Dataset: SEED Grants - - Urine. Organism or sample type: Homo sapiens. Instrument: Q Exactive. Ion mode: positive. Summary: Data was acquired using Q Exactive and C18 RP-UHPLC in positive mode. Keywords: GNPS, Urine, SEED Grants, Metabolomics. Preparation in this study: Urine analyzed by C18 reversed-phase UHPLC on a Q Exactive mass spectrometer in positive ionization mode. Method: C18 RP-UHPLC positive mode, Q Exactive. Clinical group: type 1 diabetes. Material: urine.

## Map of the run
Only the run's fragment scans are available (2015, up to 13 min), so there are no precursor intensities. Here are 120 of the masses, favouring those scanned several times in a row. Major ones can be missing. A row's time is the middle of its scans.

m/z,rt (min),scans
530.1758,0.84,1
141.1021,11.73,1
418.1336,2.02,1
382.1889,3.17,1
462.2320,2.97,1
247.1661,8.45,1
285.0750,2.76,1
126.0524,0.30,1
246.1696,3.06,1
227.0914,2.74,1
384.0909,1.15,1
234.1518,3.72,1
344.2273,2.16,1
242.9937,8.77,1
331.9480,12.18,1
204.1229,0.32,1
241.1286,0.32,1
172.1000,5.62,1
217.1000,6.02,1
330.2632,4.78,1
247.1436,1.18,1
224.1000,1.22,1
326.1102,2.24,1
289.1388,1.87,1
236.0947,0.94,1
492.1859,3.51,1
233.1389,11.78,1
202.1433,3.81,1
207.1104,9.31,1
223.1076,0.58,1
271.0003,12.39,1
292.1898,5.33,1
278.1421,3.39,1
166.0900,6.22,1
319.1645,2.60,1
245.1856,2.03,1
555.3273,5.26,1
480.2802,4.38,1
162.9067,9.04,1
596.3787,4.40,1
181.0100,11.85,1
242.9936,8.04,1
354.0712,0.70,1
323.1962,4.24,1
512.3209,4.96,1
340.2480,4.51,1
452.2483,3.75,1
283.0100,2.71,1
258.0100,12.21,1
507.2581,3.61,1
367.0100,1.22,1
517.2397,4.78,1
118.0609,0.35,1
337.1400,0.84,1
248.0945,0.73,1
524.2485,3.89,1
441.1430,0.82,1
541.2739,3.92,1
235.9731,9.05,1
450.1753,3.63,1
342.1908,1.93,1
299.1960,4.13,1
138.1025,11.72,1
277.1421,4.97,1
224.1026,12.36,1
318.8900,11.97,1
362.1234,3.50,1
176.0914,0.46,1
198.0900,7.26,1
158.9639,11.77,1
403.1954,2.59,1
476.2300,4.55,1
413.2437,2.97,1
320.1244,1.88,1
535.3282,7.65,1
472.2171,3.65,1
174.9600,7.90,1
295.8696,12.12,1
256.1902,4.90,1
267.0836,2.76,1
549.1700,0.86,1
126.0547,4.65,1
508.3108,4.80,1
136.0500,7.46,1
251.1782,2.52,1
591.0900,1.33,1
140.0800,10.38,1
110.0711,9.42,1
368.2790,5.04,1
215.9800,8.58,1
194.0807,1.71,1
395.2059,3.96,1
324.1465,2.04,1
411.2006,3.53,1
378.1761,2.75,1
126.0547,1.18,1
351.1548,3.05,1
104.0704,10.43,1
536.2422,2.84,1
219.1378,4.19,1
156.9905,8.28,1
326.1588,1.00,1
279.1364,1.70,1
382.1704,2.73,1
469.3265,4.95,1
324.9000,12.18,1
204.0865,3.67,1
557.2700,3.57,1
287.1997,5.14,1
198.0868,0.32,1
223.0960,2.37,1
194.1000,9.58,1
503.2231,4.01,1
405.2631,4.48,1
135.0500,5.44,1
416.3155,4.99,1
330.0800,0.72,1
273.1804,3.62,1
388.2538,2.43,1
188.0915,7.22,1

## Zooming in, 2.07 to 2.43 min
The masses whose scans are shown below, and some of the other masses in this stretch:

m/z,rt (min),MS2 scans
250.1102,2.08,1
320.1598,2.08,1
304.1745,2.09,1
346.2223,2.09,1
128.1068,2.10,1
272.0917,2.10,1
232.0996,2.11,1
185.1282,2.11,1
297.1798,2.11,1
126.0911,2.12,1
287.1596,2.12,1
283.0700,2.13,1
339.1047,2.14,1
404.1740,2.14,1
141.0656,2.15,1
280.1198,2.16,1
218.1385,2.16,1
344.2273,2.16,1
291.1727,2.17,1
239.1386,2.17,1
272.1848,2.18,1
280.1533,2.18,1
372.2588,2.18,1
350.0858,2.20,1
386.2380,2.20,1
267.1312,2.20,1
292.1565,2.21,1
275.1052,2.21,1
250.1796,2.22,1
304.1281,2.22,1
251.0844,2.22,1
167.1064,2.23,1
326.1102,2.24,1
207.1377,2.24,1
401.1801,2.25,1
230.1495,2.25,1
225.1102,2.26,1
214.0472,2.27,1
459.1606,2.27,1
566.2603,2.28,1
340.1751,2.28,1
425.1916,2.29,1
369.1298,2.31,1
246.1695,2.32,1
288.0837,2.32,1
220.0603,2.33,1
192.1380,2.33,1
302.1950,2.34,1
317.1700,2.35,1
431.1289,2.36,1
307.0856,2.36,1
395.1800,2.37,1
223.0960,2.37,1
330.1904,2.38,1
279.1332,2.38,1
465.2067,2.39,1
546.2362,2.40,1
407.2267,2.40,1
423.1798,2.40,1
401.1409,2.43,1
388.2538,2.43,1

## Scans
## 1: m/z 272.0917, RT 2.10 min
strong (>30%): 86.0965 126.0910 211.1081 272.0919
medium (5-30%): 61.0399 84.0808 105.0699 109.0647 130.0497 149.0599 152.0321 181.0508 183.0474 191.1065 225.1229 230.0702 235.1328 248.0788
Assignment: C10H19NNaO4S+; most likely C10H19NO4S as [M+Na]+. No structure assigned. Class: Carboxylic acids and derivatives. This ion alone may not settle the call.
Peak formulas, by exact mass:
- 84.0808: C5H10N+
- 86.0965: C5H12N+
- 105.0699: C8H9+
- 109.0647: C7H9O+
- 126.0910: C7H12NO+
- 130.0497: C5H8NO3+
- 149.0599: C9H9O2+
- 152.0321: C5H7NNaO3+
- 183.0474: C9H11O2S+
- 272.0919: C10H19NNaO4S+ (precursor)

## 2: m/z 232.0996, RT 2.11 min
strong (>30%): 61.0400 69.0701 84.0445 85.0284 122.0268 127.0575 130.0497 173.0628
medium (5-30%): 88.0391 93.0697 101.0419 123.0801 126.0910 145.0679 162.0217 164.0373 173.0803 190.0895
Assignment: C10H18NO3S+; most likely C10H17NO3S as [M+H]+. No structure assigned. Class: Carboxylic acids and derivatives.
Peak formulas, by exact mass:
- 69.0701: C5H9+
- 84.0445: C4H6NO+
- 85.0284: C4H5O2+
- 88.0391: C3H6NO2+
- 93.0697: C7H9+
- 101.0419: C5H9S+
- 122.0268: C3H8NO2S+
- 123.0801: C8H11O+
- 126.0910: C7H12NO+
- 127.0575: C7H11S+
- 130.0497: C5H8NO3+
- 145.0679: C7H13OS+
- 162.0217: C5H8NO3S+
- 164.0373: C5H10NO3S+
- 173.0628: C8H13O2S+
- 190.0895: C8H16NO2S+

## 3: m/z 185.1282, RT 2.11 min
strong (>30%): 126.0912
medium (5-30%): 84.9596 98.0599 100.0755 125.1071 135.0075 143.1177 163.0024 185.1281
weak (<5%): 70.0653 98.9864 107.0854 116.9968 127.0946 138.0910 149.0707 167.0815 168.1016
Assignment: C9H17N2O2+; most likely C9H16N2O2 as [M+H]+. No structure assigned.
Peak formulas, by exact mass:
- 98.0599: C5H8NO+
- 100.0755: C5H10NO+
- 125.1071: C7H13N2+
- 126.0912: C7H12NO+
- 143.1177: C7H15N2O+
- 185.1281: C9H17N2O2+ (precursor)
Ranked candidates for C9H16N2O2 [M+H]+:
- N-[3-(2-oxopyrrolidin-1-yl)propyl]acetamide, CC(=O)NCCCN1CCCC1=O, p=0.26
- not listed, p=0.74

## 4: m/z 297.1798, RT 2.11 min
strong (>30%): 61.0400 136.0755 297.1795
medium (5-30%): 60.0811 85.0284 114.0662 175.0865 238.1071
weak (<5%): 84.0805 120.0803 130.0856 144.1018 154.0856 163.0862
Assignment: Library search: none. Formula candidates: C15H25N2O4+, score 0.43. By mass alone: 136.0755 C8H10NO+, 85.0284 C4H5O2+, 60.0811 C3H10N+.

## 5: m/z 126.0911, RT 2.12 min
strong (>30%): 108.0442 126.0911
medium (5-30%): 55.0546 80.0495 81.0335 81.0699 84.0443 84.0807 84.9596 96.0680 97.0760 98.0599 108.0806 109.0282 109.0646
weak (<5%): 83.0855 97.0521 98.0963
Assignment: The ion is C7H12NO+. Possibly formed in the source.
Peak formulas, by exact mass:
- 55.0546: C4H7+
- 80.0495: C5H6N+
- 81.0335: C5H5O+
- 81.0699: C6H9+
- 83.0855: C6H11+
- 84.0443: C4H6NO+
- 84.0807: C5H10N+
- 98.0599: C5H8NO+
- 98.0963: C6H12N+
- 108.0806: C7H10N+
- 109.0646: C7H9O+
- 126.0911: C7H12NO+ (precursor)

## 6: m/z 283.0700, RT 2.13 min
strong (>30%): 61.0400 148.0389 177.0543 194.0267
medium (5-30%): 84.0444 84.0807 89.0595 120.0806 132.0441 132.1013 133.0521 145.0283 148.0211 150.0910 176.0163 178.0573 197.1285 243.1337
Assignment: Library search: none. No confident formula. By mass alone: 120.0806 C8H10N+, 89.0595 C4H9O2+, 84.0807 C5H10N+, 84.0444 C4H6NO+.

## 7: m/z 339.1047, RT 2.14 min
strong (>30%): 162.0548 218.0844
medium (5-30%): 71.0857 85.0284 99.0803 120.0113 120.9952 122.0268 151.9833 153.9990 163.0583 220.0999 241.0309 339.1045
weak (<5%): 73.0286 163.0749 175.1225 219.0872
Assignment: Tentatively CCCCCC(=O)NC(CSSCC(N)C(=O)O)C(=O)O (C12H22N2O5S2, [M+H]+). Class: Carboxylic acids and derivatives.
Peak formulas, by exact mass:
- 71.0857: C5H11+
- 73.0286: C3H5O2+
- 85.0284: C4H5O2+
- 99.0803: C6H11O+
- 120.0113: C3H6NO2S+
- 120.9952: C3H5O3S+
- 122.0268: C3H8NO2S+
- 151.9833: C3H6NO2S2+
- 153.9990: C3H8NO2S2+
- 162.0548: C9H8NO2+
- 163.0749: C10H11O2+
- 175.1225: C11H15N2+
- 218.0844: C9H16NO3S+
- 220.0999: C9H18NO3S+
- 241.0309: C6H13N2O4S2+
- 339.1045: C12H23N2O5S2+ (precursor)
Ranked candidates for C12H22N2O5S2 [M+H]+:
- CCCCCC(=O)NC(CSSCC(N)C(=O)O)C(=O)O, p=0.59
- not listed, p=0.41

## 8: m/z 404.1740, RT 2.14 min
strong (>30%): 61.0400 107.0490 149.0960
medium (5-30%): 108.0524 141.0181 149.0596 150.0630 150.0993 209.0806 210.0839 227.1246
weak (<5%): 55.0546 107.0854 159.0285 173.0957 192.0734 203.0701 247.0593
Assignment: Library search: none. No confident formula. By mass alone: 149.0960 C10H13O+, 141.0181 C6H5O4+, 107.0490 C7H7O+.

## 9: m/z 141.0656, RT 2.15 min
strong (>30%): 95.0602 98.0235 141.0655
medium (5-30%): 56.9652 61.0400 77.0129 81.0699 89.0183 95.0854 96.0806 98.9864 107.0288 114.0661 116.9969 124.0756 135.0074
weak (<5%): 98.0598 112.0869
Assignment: C6H9N2O2+; most likely C6H8N2O2 as [M+H]+. No structure assigned.
Peak formulas, by exact mass:
- 77.0129: C4HN2+
- 95.0602: C5H7N2+
- 98.0235: C4H4NO2+
- 98.0598: C5H8NO+
- 141.0655: C6H9N2O2+ (precursor)

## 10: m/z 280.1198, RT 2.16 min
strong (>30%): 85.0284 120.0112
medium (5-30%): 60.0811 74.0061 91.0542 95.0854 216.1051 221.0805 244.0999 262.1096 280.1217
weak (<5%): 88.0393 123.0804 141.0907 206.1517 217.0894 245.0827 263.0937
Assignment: C11H22NO5S+; most likely C11H21NO5S as [M+H]+. No structure assigned. Class: Carboxylic acids and derivatives.
Peak formulas, by exact mass:
- 60.0811: C3H10N+
- 74.0061: C2H4NS+
- 85.0284: C4H5O2+
- 88.0393: C3H6NO2+
- 91.0542: C7H7+
- 95.0854: C7H11+
- 120.0112: C3H6NO2S+
- 216.1051: C10H18NO2S+
- 244.0999: C11H18NO3S+
- 262.1096: C11H20NO4S+
- 263.0937: C11H19O5S+
- 280.1217: C11H22NO5S+ (precursor)
Ranked candidates for C11H21NO5S [M+H]+:
- CCCCCC(O)C(SCC(N)C(=O)O)C(=O)O (in silico), p=0.15
- not listed, p=0.85

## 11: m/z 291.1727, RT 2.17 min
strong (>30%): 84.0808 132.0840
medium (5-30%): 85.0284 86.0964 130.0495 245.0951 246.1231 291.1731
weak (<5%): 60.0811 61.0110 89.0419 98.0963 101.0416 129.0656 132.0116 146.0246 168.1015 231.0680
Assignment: C13H27N2O3S+; most likely C13H26N2O3S as [M+H]+. No structure assigned. Class: Carboxylic acids and derivatives.
Peak formulas, by exact mass:
- 84.0808: C5H10N+
- 85.0284: C4H5O2+
- 86.0964: C5H12N+
- 98.0963: C6H12N+
- 101.0416: C5H9S+
- 130.0495: C5H8NO3+
- 132.0840: C6H14NS+
- 291.1731: C13H27N2O3S+ (precursor)

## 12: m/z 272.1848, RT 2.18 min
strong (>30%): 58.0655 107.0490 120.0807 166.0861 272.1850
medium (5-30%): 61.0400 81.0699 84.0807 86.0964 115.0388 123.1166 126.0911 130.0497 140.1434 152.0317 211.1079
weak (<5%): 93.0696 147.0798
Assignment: C14H26NO4+; most likely C14H25NO4 as [M+H]+. No structure assigned.
Peak formulas, by exact mass:
- 58.0655: C3H8N+
- 81.0699: C6H9+
- 84.0807: C5H10N+
- 86.0964: C5H12N+
- 93.0696: C7H9+
- 107.0490: C7H7O+
- 115.0388: C5H7O3+
- 120.0807: C8H10N+
- 123.1166: C9H15+
- 126.0911: C7H12NO+
- 130.0497: C5H8NO3+
- 140.1434: C9H18N+
- 147.0798: C10H11O+
- 272.1850: C14H26NO4+ (precursor)
Ranked candidates for C14H25NO4 [M+H]+:
- CC1(C)CC(OC(=O)CCCC(=O)O)CC(C)(C)N1, p=0.23
- COC(=O)CCC(=O)OC1CC(C)(C)NC(C)(C)C1, p=0.13
- CC(CC(=O)OC1CC(C)(C)NC(C)(C)C1)C(=O)O, p=0.04
- not listed, p=0.60

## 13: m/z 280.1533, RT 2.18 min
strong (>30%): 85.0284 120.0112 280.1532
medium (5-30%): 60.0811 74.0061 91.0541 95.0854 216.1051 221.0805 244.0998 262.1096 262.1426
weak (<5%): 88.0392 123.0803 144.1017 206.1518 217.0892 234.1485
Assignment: Best ion formula, uncertain: C15H22NO4+. Class: Fatty Acyls.
Peak formulas, by exact mass:
- 60.0811: C3H10N+
- 85.0284: C4H5O2+
- 91.0541: C7H7+
- 95.0854: C7H11+
- 221.0805: C12H13O4+
- 262.1426: C15H20NO3+
- 280.1532: C15H22NO4+ (precursor)

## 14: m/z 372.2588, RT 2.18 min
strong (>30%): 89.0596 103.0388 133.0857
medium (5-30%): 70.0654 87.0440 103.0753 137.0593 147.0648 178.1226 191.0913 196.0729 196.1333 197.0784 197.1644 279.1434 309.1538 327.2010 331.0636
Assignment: Best ion formula, uncertain: C16H38NO8+. This scan alone may not settle the call.
Peak formulas, by exact mass:
- 87.0440: C4H7O2+
- 89.0596: C4H9O2+
- 103.0388: C4H7O3+
- 103.0753: C5H11O2+
- 133.0857: C6H13O3+
- 137.0593: C8H9O2+
- 147.0648: C6H11O4+
- 178.1226: C11H16NO+
- 191.0913: C8H15O5+
- 196.1333: C11H18NO2+
- 327.2010: C14H31O8+

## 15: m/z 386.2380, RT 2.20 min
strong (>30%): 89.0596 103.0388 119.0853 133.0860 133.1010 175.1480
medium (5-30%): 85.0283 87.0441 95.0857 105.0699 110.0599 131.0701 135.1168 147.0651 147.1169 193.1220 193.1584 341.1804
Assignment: Probably not a sample metabolite as such: magnesium adduct ion, MgC18H36NO6+.

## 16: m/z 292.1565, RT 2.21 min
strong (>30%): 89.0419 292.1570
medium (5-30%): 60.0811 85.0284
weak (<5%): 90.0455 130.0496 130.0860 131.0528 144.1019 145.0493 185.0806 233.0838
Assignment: Best ion formula, uncertain: C13H26NO4S+. This scan alone may not settle the call.
Peak formulas, by exact mass:
- 60.0811: C3H10N+
- 85.0284: C4H5O2+
- 89.0419: C4H9S+
- 185.0806: C9H13O4+
- 233.0838: C10H17O4S+
- 292.1570: C13H26NO4S+ (precursor)

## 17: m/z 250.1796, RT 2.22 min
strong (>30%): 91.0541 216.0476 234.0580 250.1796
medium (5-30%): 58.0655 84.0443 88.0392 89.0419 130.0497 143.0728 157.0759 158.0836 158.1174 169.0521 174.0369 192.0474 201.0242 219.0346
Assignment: C15H24NO2+; most likely C15H24NO2 as [M]+. No structure assigned. Some main peaks are unassigned, so the spectrum may be mixed.

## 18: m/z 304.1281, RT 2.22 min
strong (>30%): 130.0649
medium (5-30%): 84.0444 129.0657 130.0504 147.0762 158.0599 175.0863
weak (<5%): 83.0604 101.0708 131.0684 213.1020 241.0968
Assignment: [M+H]+ of C15H17N3O4, probably indol-3-ylacetylglutamine, NC(=O)CCC(NC(=O)Cc1c[nH]c2ccccc12)C(=O)O. Class: Carboxylic acids and derivatives.
Peak formulas, by exact mass:
- 84.0444: C4H6NO+
- 129.0657: C5H9N2O2+
- 130.0504: C5H8NO3+ from *C(CCC(N)=O)C(=O)O
- 130.0649: C9H8N+ indolylmethyl (quinolinium)
- 147.0762: C5H11N2O3+ from *NC(CCC(N)=O)C(=O)O
- 158.0599: C10H8NO+ from *C(=O)Cc1c[nH]c2ccccc12
- 175.0863: C10H11N2O+ from *NC(=O)Cc1c[nH]c2ccccc12
Ranked candidates for C15H17N3O4 [M+H]+:
- indol-3-ylacetylglutamine, NC(=O)CCC(NC(=O)Cc1c[nH]c2ccccc12)C(=O)O, p=0.72
- not listed, p=0.28

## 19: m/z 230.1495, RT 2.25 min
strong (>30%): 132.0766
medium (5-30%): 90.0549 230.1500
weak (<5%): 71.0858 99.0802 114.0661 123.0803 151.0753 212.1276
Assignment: C10H20N3O3+; most likely C10H19N3O3 as [M+H]+. No structure assigned.
Peak formulas, by exact mass:
- 90.0549: C3H8NO2+
- 132.0766: C4H10N3O2+
- 230.1500: C10H20N3O3+ (precursor)

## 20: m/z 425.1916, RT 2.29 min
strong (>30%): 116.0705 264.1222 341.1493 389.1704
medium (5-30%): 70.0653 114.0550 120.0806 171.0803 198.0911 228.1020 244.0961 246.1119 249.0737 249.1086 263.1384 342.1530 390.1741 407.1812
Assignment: C20H29N2O8+; most likely C20H28N2O8 as [M+H]+. No structure assigned. Class: Carboxylic acids and derivatives.
Peak formulas, by exact mass:
- 70.0653: C4H8N+
- 114.0550: C5H8NO2+
- 116.0705: C5H10NO2+
- 120.0806: C8H10N+
- 171.0803: C12H11O+
- 198.0911: C13H12NO+
- 228.1020: C14H14NO2+
- 244.0961: C14H14NO3+
- 246.1119: C14H16NO3+
- 249.1086: C9H17N2O6+
- 263.1384: C14H19N2O3+
- 264.1222: C14H18NO4+
- 341.1493: C19H21N2O4+
- 389.1704: C20H25N2O6+
- 407.1812: C20H27N2O7+
Ranked candidates for C20H28N2O8 [M+H]+:
- O=C(CNC(Cc1ccccc1)C(=O)N1CCCC1C(=O)O)C(O)C(O)C(O)CO (in silico), p=0.13
- O=C(O)C1CCCN1C(=O)C(Cc1ccccc1)NCC1(O)OC(CO)C(O)C1O (in silico), p=0.04
- not listed, p=0.83

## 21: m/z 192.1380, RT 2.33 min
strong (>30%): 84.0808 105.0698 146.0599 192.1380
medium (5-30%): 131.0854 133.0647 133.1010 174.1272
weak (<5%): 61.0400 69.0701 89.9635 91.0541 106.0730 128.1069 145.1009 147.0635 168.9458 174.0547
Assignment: The ion is C12H18NO+.
Peak formulas, by exact mass:
- 84.0808: C5H10N+
- 105.0698: C8H9+
- 131.0854: C10H11+
- 133.0647: C9H9O+
- 133.1010: C10H13+
- 145.1009: C11H13+
- 174.1272: C12H16N+
- 192.1380: C12H18NO+ (precursor)

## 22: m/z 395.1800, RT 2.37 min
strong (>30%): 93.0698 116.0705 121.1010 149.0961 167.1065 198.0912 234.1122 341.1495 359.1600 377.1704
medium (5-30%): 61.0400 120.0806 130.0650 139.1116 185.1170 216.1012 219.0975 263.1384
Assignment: Best ion formula, uncertain: C19H27N2O7+.
Peak formulas, by exact mass:
- 93.0698: C7H9+
- 116.0705: C5H10NO2+
- 120.0806: C8H10N+
- 121.1010: C9H13+
- 130.0650: C9H8N+
- 139.1116: C9H15O+
- 149.0961: C10H13O+
- 167.1065: C10H15O2+
- 185.1170: C10H17O3+
- 198.0912: C13H12NO+
- 216.1012: C13H14NO2+
- 219.0975: C8H15N2O5+
- 234.1122: C13H16NO3+
- 263.1384: C14H19N2O3+
- 341.1495: C19H21N2O4+
- 359.1600: C19H23N2O5+
- 377.1704: C19H25N2O6+

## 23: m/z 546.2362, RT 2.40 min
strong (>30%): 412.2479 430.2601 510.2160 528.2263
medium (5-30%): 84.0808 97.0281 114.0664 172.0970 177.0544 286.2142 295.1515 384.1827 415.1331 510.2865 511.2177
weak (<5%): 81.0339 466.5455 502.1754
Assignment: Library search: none. No confident formula. Precursor loses H2O to 528.2263, 2 H2O to 510.2160, C6H10O5 to 384.1827. By mass alone: 172.0970 C8H14NO3+, 114.0664 C4H8N3O+, 97.0281 C5H5O2+, 84.0808 C5H10N+.

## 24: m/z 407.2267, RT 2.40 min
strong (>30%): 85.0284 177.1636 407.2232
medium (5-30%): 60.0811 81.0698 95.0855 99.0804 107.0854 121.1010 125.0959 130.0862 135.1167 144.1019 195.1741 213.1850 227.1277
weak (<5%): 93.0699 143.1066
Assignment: C19H35O9+; most likely C19H34O9 as [M+H]+. No structure assigned.
Peak formulas, by exact mass:
- 81.0698: C6H9+
- 85.0284: C4H5O2+
- 93.0699: C7H9+
- 95.0855: C7H11+
- 99.0804: C6H11O+
- 107.0854: C8H11+
- 121.1010: C9H13+
- 125.0959: C8H13O+
- 135.1167: C10H15+
- 143.1066: C8H15O2+
- 177.1636: C13H21+
- 195.1741: C13H23O+
- 213.1850: C13H25O2+
- 227.1277: C12H19O4+
- 407.2232: C19H35O9+ (precursor)

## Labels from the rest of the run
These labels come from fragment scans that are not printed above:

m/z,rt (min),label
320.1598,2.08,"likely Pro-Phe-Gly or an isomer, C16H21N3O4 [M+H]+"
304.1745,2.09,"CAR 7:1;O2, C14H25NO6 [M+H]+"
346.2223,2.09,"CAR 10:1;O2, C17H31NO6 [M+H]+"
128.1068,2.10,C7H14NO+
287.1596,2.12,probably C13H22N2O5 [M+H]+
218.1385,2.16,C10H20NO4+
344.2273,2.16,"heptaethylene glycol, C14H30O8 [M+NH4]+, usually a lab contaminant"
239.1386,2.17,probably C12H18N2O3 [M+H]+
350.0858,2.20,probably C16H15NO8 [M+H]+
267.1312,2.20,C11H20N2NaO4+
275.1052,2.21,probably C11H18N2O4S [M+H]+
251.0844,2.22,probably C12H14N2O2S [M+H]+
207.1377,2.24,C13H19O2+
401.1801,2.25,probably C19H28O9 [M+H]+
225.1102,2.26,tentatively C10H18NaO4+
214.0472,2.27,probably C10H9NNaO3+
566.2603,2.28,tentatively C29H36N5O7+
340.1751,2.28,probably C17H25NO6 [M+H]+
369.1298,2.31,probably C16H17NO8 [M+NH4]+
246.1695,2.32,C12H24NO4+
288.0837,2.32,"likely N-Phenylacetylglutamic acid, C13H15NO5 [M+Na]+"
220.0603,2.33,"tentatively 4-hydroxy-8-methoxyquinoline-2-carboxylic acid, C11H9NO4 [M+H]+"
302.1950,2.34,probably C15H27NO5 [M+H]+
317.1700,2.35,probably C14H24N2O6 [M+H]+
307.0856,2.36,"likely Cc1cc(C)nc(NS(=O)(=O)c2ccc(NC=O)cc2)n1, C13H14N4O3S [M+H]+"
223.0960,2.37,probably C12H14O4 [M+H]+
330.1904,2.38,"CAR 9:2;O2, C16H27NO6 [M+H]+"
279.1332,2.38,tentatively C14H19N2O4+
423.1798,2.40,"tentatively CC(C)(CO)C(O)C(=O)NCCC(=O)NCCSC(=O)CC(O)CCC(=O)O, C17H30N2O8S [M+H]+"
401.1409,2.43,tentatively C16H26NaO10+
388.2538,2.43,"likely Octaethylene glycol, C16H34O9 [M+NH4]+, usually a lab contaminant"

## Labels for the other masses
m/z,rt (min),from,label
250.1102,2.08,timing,probably [M+H]+ of the molecule that gives 272.0917 (C10H19NO4S)
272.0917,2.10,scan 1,probably C10H19NO4S [M+Na]+
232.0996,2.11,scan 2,probably C10H17NO3S [M+H]+
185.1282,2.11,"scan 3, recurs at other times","probably C9H16N2O2 [M+H]+ (perhaps background, or a peak's tail)"
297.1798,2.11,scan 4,unknown
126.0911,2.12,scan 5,C7H12NO+
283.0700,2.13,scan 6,unknown
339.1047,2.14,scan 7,"tentatively CCCCCC(=O)NC(CSSCC(N)C(=O)O)C(=O)O, C12H22N2O5S2 [M+H]+"
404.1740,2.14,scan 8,unknown
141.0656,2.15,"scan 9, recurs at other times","probably C6H8N2O2 [M+H]+ (perhaps background, or a peak's tail)"
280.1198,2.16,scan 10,probably C11H21NO5S [M+H]+
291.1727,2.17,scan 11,probably C13H26N2O3S [M+H]+
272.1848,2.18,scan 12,probably C14H25NO4 [M+H]+
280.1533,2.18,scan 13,tentatively C15H22NO4+
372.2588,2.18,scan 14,tentatively C16H38NO8+
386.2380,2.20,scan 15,probably a magnesium adduct ion
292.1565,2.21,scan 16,tentatively C13H26NO4S+
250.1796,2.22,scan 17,probably C15H24NO2 [M]+ (the spectrum may be mixed)
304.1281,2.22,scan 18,"likely indol-3-ylacetylglutamine, C15H17N3O4 [M+H]+"
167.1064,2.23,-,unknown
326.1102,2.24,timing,probably [M+Na]+ of the molecule that gives 304.1281 (likely indol-3-ylacetylglutamine)
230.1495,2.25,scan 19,probably C10H19N3O3 [M+H]+
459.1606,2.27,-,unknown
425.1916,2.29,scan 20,probably C20H28N2O8 [M+H]+
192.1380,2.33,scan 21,C12H18NO+
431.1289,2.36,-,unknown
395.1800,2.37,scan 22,tentatively C19H27N2O7+
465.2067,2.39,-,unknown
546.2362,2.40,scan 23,unknown
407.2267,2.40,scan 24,probably C19H34O9 [M+H]+

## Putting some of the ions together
- At 2.10 min, 2 masses probably come from one molecule, C10H19NO4S: 272.0917 [M+Na]+ and 250.1102 [M+H]+.
- At 2.22 min, 2 masses probably come from one molecule, likely indol-3-ylacetylglutamine (C15H17N3O4): 304.1281 [M+H]+ and 326.1102 [M+Na]+.